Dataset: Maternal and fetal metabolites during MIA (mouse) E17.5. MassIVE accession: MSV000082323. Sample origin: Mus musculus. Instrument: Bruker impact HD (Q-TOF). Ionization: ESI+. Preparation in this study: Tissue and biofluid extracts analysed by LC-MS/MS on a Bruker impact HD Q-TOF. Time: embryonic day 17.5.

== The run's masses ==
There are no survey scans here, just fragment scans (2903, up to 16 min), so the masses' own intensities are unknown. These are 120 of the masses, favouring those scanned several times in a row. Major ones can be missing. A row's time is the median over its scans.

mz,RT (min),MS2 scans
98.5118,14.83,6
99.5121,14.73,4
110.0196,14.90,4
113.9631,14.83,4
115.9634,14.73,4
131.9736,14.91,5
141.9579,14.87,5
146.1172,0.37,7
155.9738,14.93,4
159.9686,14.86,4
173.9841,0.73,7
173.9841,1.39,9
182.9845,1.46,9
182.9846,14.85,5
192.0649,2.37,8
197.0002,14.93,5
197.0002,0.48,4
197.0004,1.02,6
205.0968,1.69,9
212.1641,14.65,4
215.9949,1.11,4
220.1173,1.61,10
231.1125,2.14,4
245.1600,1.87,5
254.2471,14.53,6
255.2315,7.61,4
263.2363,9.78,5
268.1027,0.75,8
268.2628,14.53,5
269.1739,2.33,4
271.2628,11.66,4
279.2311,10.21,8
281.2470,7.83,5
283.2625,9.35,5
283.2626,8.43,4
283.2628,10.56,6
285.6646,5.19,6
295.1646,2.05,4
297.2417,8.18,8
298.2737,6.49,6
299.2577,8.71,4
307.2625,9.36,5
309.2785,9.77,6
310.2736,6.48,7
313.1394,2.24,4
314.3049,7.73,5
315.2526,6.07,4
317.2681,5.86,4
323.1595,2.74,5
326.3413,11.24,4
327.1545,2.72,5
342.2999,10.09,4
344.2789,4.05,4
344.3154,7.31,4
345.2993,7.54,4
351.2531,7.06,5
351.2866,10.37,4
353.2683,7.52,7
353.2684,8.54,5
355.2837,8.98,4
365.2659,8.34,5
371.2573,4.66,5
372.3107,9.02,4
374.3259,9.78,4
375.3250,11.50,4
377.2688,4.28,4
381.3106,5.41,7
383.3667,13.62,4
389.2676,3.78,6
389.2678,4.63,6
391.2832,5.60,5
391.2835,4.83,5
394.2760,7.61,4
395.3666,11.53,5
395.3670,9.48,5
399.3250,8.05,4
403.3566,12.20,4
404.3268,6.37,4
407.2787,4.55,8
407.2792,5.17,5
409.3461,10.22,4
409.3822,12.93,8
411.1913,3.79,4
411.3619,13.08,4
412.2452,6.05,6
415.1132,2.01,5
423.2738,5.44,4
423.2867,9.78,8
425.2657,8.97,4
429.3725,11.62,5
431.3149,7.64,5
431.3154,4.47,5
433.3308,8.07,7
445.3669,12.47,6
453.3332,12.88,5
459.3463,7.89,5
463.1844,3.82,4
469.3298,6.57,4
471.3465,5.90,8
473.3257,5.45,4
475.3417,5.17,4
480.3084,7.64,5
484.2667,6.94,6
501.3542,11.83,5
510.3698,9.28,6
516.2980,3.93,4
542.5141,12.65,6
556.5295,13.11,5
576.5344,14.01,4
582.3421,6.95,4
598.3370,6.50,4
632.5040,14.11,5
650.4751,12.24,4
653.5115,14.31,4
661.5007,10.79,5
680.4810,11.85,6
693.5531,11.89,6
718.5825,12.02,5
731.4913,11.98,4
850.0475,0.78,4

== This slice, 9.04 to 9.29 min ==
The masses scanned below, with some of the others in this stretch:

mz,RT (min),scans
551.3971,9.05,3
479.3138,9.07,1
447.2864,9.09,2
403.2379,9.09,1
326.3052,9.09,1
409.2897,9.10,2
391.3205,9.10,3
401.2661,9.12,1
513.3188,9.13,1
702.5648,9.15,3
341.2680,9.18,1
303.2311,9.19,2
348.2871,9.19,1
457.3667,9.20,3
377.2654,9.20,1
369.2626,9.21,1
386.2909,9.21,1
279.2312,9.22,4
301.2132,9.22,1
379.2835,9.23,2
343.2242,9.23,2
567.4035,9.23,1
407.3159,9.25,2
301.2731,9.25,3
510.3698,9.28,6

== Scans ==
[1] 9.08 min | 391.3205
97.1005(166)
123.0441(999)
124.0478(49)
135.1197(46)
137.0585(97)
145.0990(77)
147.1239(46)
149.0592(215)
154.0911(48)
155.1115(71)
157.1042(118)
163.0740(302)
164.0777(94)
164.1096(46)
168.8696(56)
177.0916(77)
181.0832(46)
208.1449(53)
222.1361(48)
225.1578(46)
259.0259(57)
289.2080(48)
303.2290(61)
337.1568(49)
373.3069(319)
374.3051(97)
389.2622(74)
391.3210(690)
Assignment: Likely formula C25H42O3 ([M+H]+, ion C25H43O3+). Estimated probability 0.74.
Assigned peaks:
  m/z 391.3210 precursor
  m/z 373.3069 C25H41O2+ (H2O lost)
  m/z 163.0740 C10H11O2+
  m/z 149.0592 C9H9O2+
  m/z 137.0585 C8H9O2+
  m/z 123.0441 C7H7O2+
  m/z 97.1005 C7H13+

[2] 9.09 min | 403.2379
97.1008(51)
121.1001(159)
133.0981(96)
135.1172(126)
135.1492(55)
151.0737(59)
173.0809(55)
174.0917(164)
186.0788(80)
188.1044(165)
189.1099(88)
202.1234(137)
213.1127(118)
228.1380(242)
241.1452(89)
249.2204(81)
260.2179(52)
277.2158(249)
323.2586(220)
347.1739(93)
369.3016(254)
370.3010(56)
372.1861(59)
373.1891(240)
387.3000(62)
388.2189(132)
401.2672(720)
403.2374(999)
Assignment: Mass differences fit C4H8 to 347.1739. Fragments with one fitting formula: 121.1001 C9H13+, 97.1008 C7H13+.

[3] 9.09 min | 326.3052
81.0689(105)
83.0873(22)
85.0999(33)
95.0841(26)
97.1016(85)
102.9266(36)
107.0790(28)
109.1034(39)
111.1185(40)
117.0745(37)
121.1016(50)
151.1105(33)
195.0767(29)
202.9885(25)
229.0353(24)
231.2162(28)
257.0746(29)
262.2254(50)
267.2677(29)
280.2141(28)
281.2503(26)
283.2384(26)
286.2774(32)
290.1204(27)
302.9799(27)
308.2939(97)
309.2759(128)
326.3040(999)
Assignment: Composition C20H40NO2+; not identified further.

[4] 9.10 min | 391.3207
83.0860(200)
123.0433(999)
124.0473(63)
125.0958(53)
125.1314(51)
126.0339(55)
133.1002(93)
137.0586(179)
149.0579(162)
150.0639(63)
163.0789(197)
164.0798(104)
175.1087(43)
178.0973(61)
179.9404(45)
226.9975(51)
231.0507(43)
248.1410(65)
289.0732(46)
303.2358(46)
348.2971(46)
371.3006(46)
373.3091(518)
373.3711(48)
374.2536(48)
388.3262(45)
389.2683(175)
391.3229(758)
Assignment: Mass differences fit H2O to 373.3091. Fragments with one fitting formula: 133.1002 C10H13+, 125.1314 C9H17+, 125.0958 C8H13O+, 83.0860 C6H11+.

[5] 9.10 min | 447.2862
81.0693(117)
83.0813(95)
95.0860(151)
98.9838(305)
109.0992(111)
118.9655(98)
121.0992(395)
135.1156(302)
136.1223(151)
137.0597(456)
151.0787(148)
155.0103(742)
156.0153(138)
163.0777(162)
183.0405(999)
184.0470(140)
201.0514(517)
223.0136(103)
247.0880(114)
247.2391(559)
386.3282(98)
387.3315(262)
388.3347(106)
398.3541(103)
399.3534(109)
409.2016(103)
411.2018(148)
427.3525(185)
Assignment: Fragments with one fitting formula: 137.0597 C8H9O2+, 135.1156 C10H15+, 81.0693 C6H9+.

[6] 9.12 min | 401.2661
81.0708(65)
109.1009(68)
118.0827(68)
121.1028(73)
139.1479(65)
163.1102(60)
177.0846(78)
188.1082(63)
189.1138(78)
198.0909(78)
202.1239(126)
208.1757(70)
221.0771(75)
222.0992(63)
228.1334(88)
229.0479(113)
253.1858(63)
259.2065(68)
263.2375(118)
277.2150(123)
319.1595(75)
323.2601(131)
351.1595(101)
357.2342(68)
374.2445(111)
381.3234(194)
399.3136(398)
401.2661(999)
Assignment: Fragments with one fitting formula: 139.1479 C10H19+, 109.1009 C8H13+.

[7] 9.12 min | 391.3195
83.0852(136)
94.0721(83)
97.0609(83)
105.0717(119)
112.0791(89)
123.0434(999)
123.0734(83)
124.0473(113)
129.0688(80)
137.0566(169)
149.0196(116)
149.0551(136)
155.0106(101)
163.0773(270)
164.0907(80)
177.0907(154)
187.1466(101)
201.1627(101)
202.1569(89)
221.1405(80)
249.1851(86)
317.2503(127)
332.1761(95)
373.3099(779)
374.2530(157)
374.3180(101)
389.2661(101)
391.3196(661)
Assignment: Composition C25H43O3+; not identified further. Estimated probability 0.97.
Assigned peaks:
  m/z 391.3196 precursor
  m/z 374.3180 C25H42O2+•
  m/z 373.3099 C25H41O2+ (H2O lost)
  m/z 249.1851 C16H25O2+
  m/z 201.1627 C15H21+
  m/z 187.1466 C14H19+
  m/z 177.0907 C11H13O2+
  m/z 129.0688 C10H9+
  m/z 123.0434 C7H7O2+
  m/z 83.0852 C6H11+

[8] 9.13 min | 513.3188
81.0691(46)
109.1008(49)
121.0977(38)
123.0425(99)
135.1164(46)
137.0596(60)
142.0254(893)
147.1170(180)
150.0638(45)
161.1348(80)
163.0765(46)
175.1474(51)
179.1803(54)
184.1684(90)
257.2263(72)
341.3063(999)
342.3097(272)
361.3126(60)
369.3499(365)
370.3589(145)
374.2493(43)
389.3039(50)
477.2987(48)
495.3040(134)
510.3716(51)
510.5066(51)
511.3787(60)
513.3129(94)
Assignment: Composition C24H50O9P+; not identified further. This scan alone may not settle the call.

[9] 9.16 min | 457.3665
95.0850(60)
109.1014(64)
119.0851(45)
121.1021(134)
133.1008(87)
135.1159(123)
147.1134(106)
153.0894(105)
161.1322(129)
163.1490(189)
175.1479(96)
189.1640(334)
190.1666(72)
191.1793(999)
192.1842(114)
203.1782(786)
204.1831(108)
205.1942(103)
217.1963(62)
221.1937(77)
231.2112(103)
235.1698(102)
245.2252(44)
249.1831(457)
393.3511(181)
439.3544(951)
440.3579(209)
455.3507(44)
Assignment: Tentatively Oleanolic acid, CC1(C)CCC2(C(=O)O)CCC3(C)C(=CCC4C5(C)CCC(O)C(C)(C)C5CCC43C)C2C1 or a related isomer (C30H48O3, [M+H]+). Estimated probability 0.67.
Structure candidates for C30H48O3 [M+H]+, most likely first:
  Oleanolic acid, CC1(C)CCC2(C(=O)O)CCC3(C)C(=CCC4C5(C)CCC(O)C(C)(C)C5CCC43C)C2C1, p=0.20
  Ursolic acid, CC1CCC2(C(=O)O)CCC3(C)C(=CCC4C5(C)CCC(O)C(C)(C)C5CCC43C)C2C1C, p=0.12
  Katonic acid, CC1(C(=O)O)CCC2(C)CCC3(C)C(=CCC4C5(C)CCC(O)C(C)(C)C5CCC43C)C2C1, p=0.07
  Ursolic acid (Malol), CC1CC(C(=O)O)C2CCC3(C)C(=CCC4C5(C)CCC(O)C(C)(C)C5CCC43C)C2C1C, p=0.05
  Oleanolic Acid (Caryophyllin), CC1(C)CC(C(=O)O)C2CCC3(C)C(=CCC4C5(C)CCC(O)C(C)(C)C5CCC43C)C2C1, p=0.05
  something else, p=0.51
Assigned peaks:
  m/z 439.3544 C30H47O2+ (H2O lost)
  m/z 393.3511 C29H45+ (CH2O2 + H2O lost)
  m/z 249.1831 C16H25O2+
  m/z 245.2252 C18H29+
  m/z 205.1942 C15H25+
  m/z 203.1782 C15H23+
  m/z 191.1793 C14H23+
  m/z 189.1640 C14H21+
  m/z 175.1479 C13H19+
  m/z 161.1322 C12H17+
  m/z 135.1159 C10H15+
  m/z 133.1008 C10H13+
  m/z 119.0851 C9H11+
  m/z 109.1014 C8H13+
  m/z 95.0850 C7H11+

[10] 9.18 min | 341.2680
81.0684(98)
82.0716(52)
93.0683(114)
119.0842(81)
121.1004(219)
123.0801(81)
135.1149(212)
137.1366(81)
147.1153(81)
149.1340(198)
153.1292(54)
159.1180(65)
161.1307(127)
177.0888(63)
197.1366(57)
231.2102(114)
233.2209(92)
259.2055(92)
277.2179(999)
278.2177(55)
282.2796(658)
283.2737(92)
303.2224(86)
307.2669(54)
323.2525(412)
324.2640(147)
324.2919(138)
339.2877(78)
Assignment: Ion formula probably C20H37O4+.

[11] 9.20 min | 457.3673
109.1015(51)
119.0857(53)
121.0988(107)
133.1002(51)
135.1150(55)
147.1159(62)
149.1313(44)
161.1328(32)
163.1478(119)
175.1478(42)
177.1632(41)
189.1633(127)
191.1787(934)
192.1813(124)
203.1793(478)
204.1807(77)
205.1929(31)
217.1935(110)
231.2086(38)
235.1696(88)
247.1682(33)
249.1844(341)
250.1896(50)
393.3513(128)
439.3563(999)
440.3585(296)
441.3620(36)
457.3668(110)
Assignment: Tentatively Oleanolic acid, CC1(C)CCC2(C(=O)O)CCC3(C)C(=CCC4C5(C)CCC(O)C(C)(C)C5CCC43C)C2C1 or a related isomer (C30H48O3, [M+H]+). Estimated probability 0.66.
Structure candidates for C30H48O3 [M+H]+, most likely first:
  Oleanolic acid, CC1(C)CCC2(C(=O)O)CCC3(C)C(=CCC4C5(C)CCC(O)C(C)(C)C5CCC43C)C2C1, p=0.20
  Ursolic acid, CC1CCC2(C(=O)O)CCC3(C)C(=CCC4C5(C)CCC(O)C(C)(C)C5CCC43C)C2C1C, p=0.12
  Katonic acid, CC1(C(=O)O)CCC2(C)CCC3(C)C(=CCC4C5(C)CCC(O)C(C)(C)C5CCC43C)C2C1, p=0.07
  Ursolic acid (Malol), CC1CC(C(=O)O)C2CCC3(C)C(=CCC4C5(C)CCC(O)C(C)(C)C5CCC43C)C2C1C, p=0.05
  Oleanolic Acid (Caryophyllin), CC1(C)CC(C(=O)O)C2CCC3(C)C(=CCC4C5(C)CCC(O)C(C)(C)C5CCC43C)C2C1, p=0.05
  something else, p=0.51
Assigned peaks:
  m/z 457.3668 precursor
  m/z 439.3563 C30H47O2+ (H2O lost)
  m/z 393.3513 C29H45+ (CH2O2 + H2O lost)
  m/z 249.1844 C16H25O2+
  m/z 217.1935 C16H25+
  m/z 203.1793 C15H23+
  m/z 191.1787 C14H23+
  m/z 189.1633 C14H21+
  m/z 177.1632 C13H21+
  m/z 175.1478 C13H19+
  m/z 163.1478 C12H19+
  m/z 149.1313 C11H17+
  m/z 147.1159 C11H15+
  m/z 133.1002 C10H13+
  m/z 119.0857 C9H11+
  m/z 109.1015 C8H13+

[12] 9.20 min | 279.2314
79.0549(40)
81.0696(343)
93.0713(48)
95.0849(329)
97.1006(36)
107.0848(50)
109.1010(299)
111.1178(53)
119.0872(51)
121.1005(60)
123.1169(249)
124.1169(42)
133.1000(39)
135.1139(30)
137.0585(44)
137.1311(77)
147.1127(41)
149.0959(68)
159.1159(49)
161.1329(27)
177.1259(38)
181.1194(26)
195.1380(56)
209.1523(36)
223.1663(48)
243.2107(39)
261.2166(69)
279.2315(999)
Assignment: Composition C18H31O2+; not identified further. Estimated probability 1.00. Class: Fatty Acyls.
Assigned peaks:
  m/z 279.2315 precursor
  m/z 243.2107 C18H27+ (2 H2O lost)
  m/z 209.1523 C13H21O2+ (C5H10 lost)
  m/z 195.1380 C12H19O2+ (C6H12 lost)
  m/z 177.1259 C12H17O+
  m/z 149.0959 C10H13O+
  m/z 137.1311 C10H17+
  m/z 137.0585 C8H9O2+
  m/z 133.1000 C10H13+
  m/z 123.1169 C9H15+
  m/z 121.1005 C9H13+
  m/z 109.1010 C8H13+
  m/z 107.0848 C8H11+
  m/z 97.1006 C7H13+
  m/z 95.0849 C7H11+
  m/z 81.0696 C6H9+
  m/z 79.0549 C6H7+

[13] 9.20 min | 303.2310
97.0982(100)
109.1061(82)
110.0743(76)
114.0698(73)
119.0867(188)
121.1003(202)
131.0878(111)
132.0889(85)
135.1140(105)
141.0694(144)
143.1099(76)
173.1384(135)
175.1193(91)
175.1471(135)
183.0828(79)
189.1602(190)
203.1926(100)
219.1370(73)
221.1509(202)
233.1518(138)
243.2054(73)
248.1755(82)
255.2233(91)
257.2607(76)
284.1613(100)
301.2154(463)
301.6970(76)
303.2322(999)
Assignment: Composition C20H31O2+; not identified further.

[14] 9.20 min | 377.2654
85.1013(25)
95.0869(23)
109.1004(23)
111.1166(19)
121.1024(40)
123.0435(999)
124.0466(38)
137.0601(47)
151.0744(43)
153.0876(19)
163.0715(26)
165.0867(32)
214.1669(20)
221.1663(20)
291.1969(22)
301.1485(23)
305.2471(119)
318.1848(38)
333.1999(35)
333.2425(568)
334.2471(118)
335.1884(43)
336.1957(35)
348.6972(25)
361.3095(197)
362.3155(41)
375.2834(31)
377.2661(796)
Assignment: Ion formula probably C21H38NaO4+. This ion alone may not settle the call. Estimated probability 0.54.
Assigned peaks:
  m/z 377.2661 precursor
  m/z 305.2471 C20H33O2+
  m/z 151.0744 C9H11O2+
  m/z 137.0601 C8H9O2+
  m/z 123.0435 C7H7O2+

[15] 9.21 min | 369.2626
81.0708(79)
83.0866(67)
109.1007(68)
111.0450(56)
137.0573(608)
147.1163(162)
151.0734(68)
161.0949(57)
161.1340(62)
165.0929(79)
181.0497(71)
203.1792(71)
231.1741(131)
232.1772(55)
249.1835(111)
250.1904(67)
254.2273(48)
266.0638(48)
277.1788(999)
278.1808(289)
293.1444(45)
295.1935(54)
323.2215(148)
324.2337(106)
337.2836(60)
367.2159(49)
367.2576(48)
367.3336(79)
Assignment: Fragments with one fitting formula: 147.1163 C11H15+, 109.1007 C8H13+.

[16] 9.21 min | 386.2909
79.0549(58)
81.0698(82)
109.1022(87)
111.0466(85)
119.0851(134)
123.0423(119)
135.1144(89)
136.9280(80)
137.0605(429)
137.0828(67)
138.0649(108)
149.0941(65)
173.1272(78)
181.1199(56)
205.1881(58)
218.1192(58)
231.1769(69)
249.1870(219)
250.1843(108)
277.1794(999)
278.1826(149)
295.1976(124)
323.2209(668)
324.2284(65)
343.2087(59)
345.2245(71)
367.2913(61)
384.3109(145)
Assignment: Ion formula probably C21H40NO5+. This scan alone may not settle the call. Much of the strong signal is not assigned to this ion.

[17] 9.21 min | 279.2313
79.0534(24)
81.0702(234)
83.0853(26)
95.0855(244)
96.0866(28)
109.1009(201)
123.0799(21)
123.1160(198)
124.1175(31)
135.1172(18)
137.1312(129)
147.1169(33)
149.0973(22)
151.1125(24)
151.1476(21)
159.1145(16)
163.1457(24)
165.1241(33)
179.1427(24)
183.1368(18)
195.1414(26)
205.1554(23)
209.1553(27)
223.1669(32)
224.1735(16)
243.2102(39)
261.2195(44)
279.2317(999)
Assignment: Probably FA 18:3, C18H30O2, as [M+H]+. Estimated probability 0.81.
Assigned peaks:
  m/z 279.2317 precursor
  m/z 261.2195 C18H29O+ (H2O lost)
  m/z 243.2102 C18H27+ (2 H2O lost)
  m/z 183.1368 C11H19O2+ (C7H12 lost)
  m/z 179.1427 C12H19O+
  m/z 151.1476 C11H19+
  m/z 147.1169 C11H15+
  m/z 137.1312 C10H17+
  m/z 135.1172 C10H15+
  m/z 123.1160 C9H15+
  m/z 123.0799 C8H11O+
  m/z 109.1009 C8H13+
  m/z 95.0855 C7H11+
  m/z 83.0853 C6H11+
  m/z 81.0702 C6H9+
  m/z 79.0534 C6H7+

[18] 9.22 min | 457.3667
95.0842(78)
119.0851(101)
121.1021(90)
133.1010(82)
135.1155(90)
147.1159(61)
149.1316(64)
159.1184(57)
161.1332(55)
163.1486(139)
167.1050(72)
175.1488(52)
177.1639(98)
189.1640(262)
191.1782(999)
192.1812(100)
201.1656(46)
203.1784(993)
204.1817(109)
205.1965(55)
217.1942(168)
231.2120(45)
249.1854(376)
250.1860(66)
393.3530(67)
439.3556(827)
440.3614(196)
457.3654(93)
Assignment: Tentatively Oleanolic acid, CC1(C)CCC2(C(=O)O)CCC3(C)C(=CCC4C5(C)CCC(O)C(C)(C)C5CCC43C)C2C1 or a related isomer (C30H48O3, [M+H]+). Estimated probability 0.67. Class: Prenol lipids.
Structure candidates for C30H48O3 [M+H]+, most likely first:
  Oleanolic acid, CC1(C)CCC2(C(=O)O)CCC3(C)C(=CCC4C5(C)CCC(O)C(C)(C)C5CCC43C)C2C1, p=0.21
  Ursolic acid, CC1CCC2(C(=O)O)CCC3(C)C(=CCC4C5(C)CCC(O)C(C)(C)C5CCC43C)C2C1C, p=0.12
  Katonic acid, CC1(C(=O)O)CCC2(C)CCC3(C)C(=CCC4C5(C)CCC(O)C(C)(C)C5CCC43C)C2C1, p=0.07
  Ursolic acid (Malol), CC1CC(C(=O)O)C2CCC3(C)C(=CCC4C5(C)CCC(O)C(C)(C)C5CCC43C)C2C1C, p=0.05
  Oleanolic Acid (Caryophyllin), CC1(C)CC(C(=O)O)C2CCC3(C)C(=CCC4C5(C)CCC(O)C(C)(C)C5CCC43C)C2C1, p=0.05
  something else, p=0.50
Assigned peaks:
  m/z 457.3654 precursor
  m/z 439.3556 C30H47O2+ (H2O lost)
  m/z 217.1942 C16H25+
  m/z 203.1784 C15H23+
  m/z 191.1782 C14H23+
  m/z 189.1640 C14H21+
  m/z 177.1639 C13H21+
  m/z 167.1050 C10H15O2+
  m/z 149.1316 C11H17+
  m/z 147.1159 C11H15+
  m/z 135.1155 C10H15+
  m/z 133.1010 C10H13+
  m/z 119.0851 C9H11+

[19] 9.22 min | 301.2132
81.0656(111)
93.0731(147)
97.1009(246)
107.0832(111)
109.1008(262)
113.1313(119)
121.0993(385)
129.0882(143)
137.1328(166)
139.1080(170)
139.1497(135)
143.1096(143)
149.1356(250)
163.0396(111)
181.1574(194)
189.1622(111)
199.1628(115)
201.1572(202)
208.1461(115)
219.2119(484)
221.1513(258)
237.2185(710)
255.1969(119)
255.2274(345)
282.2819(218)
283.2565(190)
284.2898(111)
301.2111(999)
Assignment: Elutes with scan 17, and the two masses fit one molecule, C18H30O2, as [M+H]+ there and [M+Na]+ here. The ion is then C18H30NaO2+.

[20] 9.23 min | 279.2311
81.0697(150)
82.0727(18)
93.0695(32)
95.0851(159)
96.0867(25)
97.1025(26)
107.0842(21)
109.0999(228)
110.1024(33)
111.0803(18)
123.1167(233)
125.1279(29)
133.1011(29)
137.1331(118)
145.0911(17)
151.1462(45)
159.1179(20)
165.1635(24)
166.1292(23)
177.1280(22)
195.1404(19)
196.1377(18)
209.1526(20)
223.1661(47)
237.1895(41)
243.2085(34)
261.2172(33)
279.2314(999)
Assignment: Composition C18H31O2+; not identified further. This scan alone may not settle the call. Estimated probability 0.98.
Assigned peaks:
  m/z 279.2314 precursor
  m/z 209.1526 C13H21O2+ (C5H10 lost)
  m/z 165.1635 C12H21+
  m/z 133.1011 C10H13+
  m/z 123.1167 C9H15+
  m/z 111.0803 C7H11O+
  m/z 109.0999 C8H13+
  m/z 107.0842 C8H11+
  m/z 95.0851 C7H11+
  m/z 93.0695 C7H9+
  m/z 81.0697 C6H9+

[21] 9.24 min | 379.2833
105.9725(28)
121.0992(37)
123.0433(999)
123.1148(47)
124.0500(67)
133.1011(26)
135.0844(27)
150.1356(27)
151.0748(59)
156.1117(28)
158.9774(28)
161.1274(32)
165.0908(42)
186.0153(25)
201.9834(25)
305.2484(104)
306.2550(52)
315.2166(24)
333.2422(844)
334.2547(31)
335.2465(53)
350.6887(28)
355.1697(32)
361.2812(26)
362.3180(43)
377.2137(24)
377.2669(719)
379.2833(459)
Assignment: Likely formula C23H38O4 ([M+H]+, ion C23H39O4+). Estimated probability 0.82.
Assigned peaks:
  m/z 379.2833 precursor
  m/z 333.2422 C21H33O3+ (C2H6O lost)
  m/z 165.0908 C10H13O2+
  m/z 151.0748 C9H11O2+
  m/z 123.0433 C7H7O2+

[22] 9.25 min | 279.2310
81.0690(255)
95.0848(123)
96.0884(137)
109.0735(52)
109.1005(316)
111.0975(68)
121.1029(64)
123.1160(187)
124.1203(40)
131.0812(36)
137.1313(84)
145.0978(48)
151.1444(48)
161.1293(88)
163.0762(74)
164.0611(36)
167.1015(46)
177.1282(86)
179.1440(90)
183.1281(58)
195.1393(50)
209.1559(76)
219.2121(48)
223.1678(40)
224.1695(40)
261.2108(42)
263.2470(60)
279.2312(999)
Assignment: Composition C18H31O2+; not identified further.

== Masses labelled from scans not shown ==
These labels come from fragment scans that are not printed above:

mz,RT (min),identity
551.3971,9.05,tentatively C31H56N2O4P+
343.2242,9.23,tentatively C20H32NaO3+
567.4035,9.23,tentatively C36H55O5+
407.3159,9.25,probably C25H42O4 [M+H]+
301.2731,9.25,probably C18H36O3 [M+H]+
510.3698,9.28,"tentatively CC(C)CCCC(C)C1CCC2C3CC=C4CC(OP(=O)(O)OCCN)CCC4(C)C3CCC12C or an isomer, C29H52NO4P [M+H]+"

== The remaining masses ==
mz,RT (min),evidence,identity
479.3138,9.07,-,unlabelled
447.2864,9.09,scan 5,unlabelled
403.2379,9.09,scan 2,unlabelled
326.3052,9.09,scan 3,probably C20H40NO2+
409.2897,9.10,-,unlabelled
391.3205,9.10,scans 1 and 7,probably C25H42O3 [M+H]+
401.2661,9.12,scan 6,unlabelled
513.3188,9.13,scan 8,probably C24H50O9P+
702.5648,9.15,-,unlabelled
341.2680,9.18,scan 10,tentatively C20H37O4+
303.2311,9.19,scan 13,probably C20H31O2+
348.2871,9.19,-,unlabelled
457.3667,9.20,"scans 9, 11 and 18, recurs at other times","tentatively Oleanolic acid or an isomer, C30H48O3 [M+H]+ (perhaps background, or a peak's tail)"
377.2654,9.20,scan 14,tentatively C21H38NaO4+
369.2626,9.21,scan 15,unlabelled
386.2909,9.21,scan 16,tentatively C21H40NO5+ (the spectrum may be mixed)
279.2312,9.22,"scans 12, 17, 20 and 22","likely FA 18:3, C18H30O2 [M+H]+"
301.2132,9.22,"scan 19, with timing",probably [M+Na]+ of the molecule that gives 279.2312 (likely FA 18:3)
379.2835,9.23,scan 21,probably C23H38O4 [M+H]+

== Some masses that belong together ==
- At 9.22 min, 2 masses probably come from one molecule, likely FA 18:3 (C18H30O2): 279.2312 [M+H]+ and 301.2132 [M+Na]+.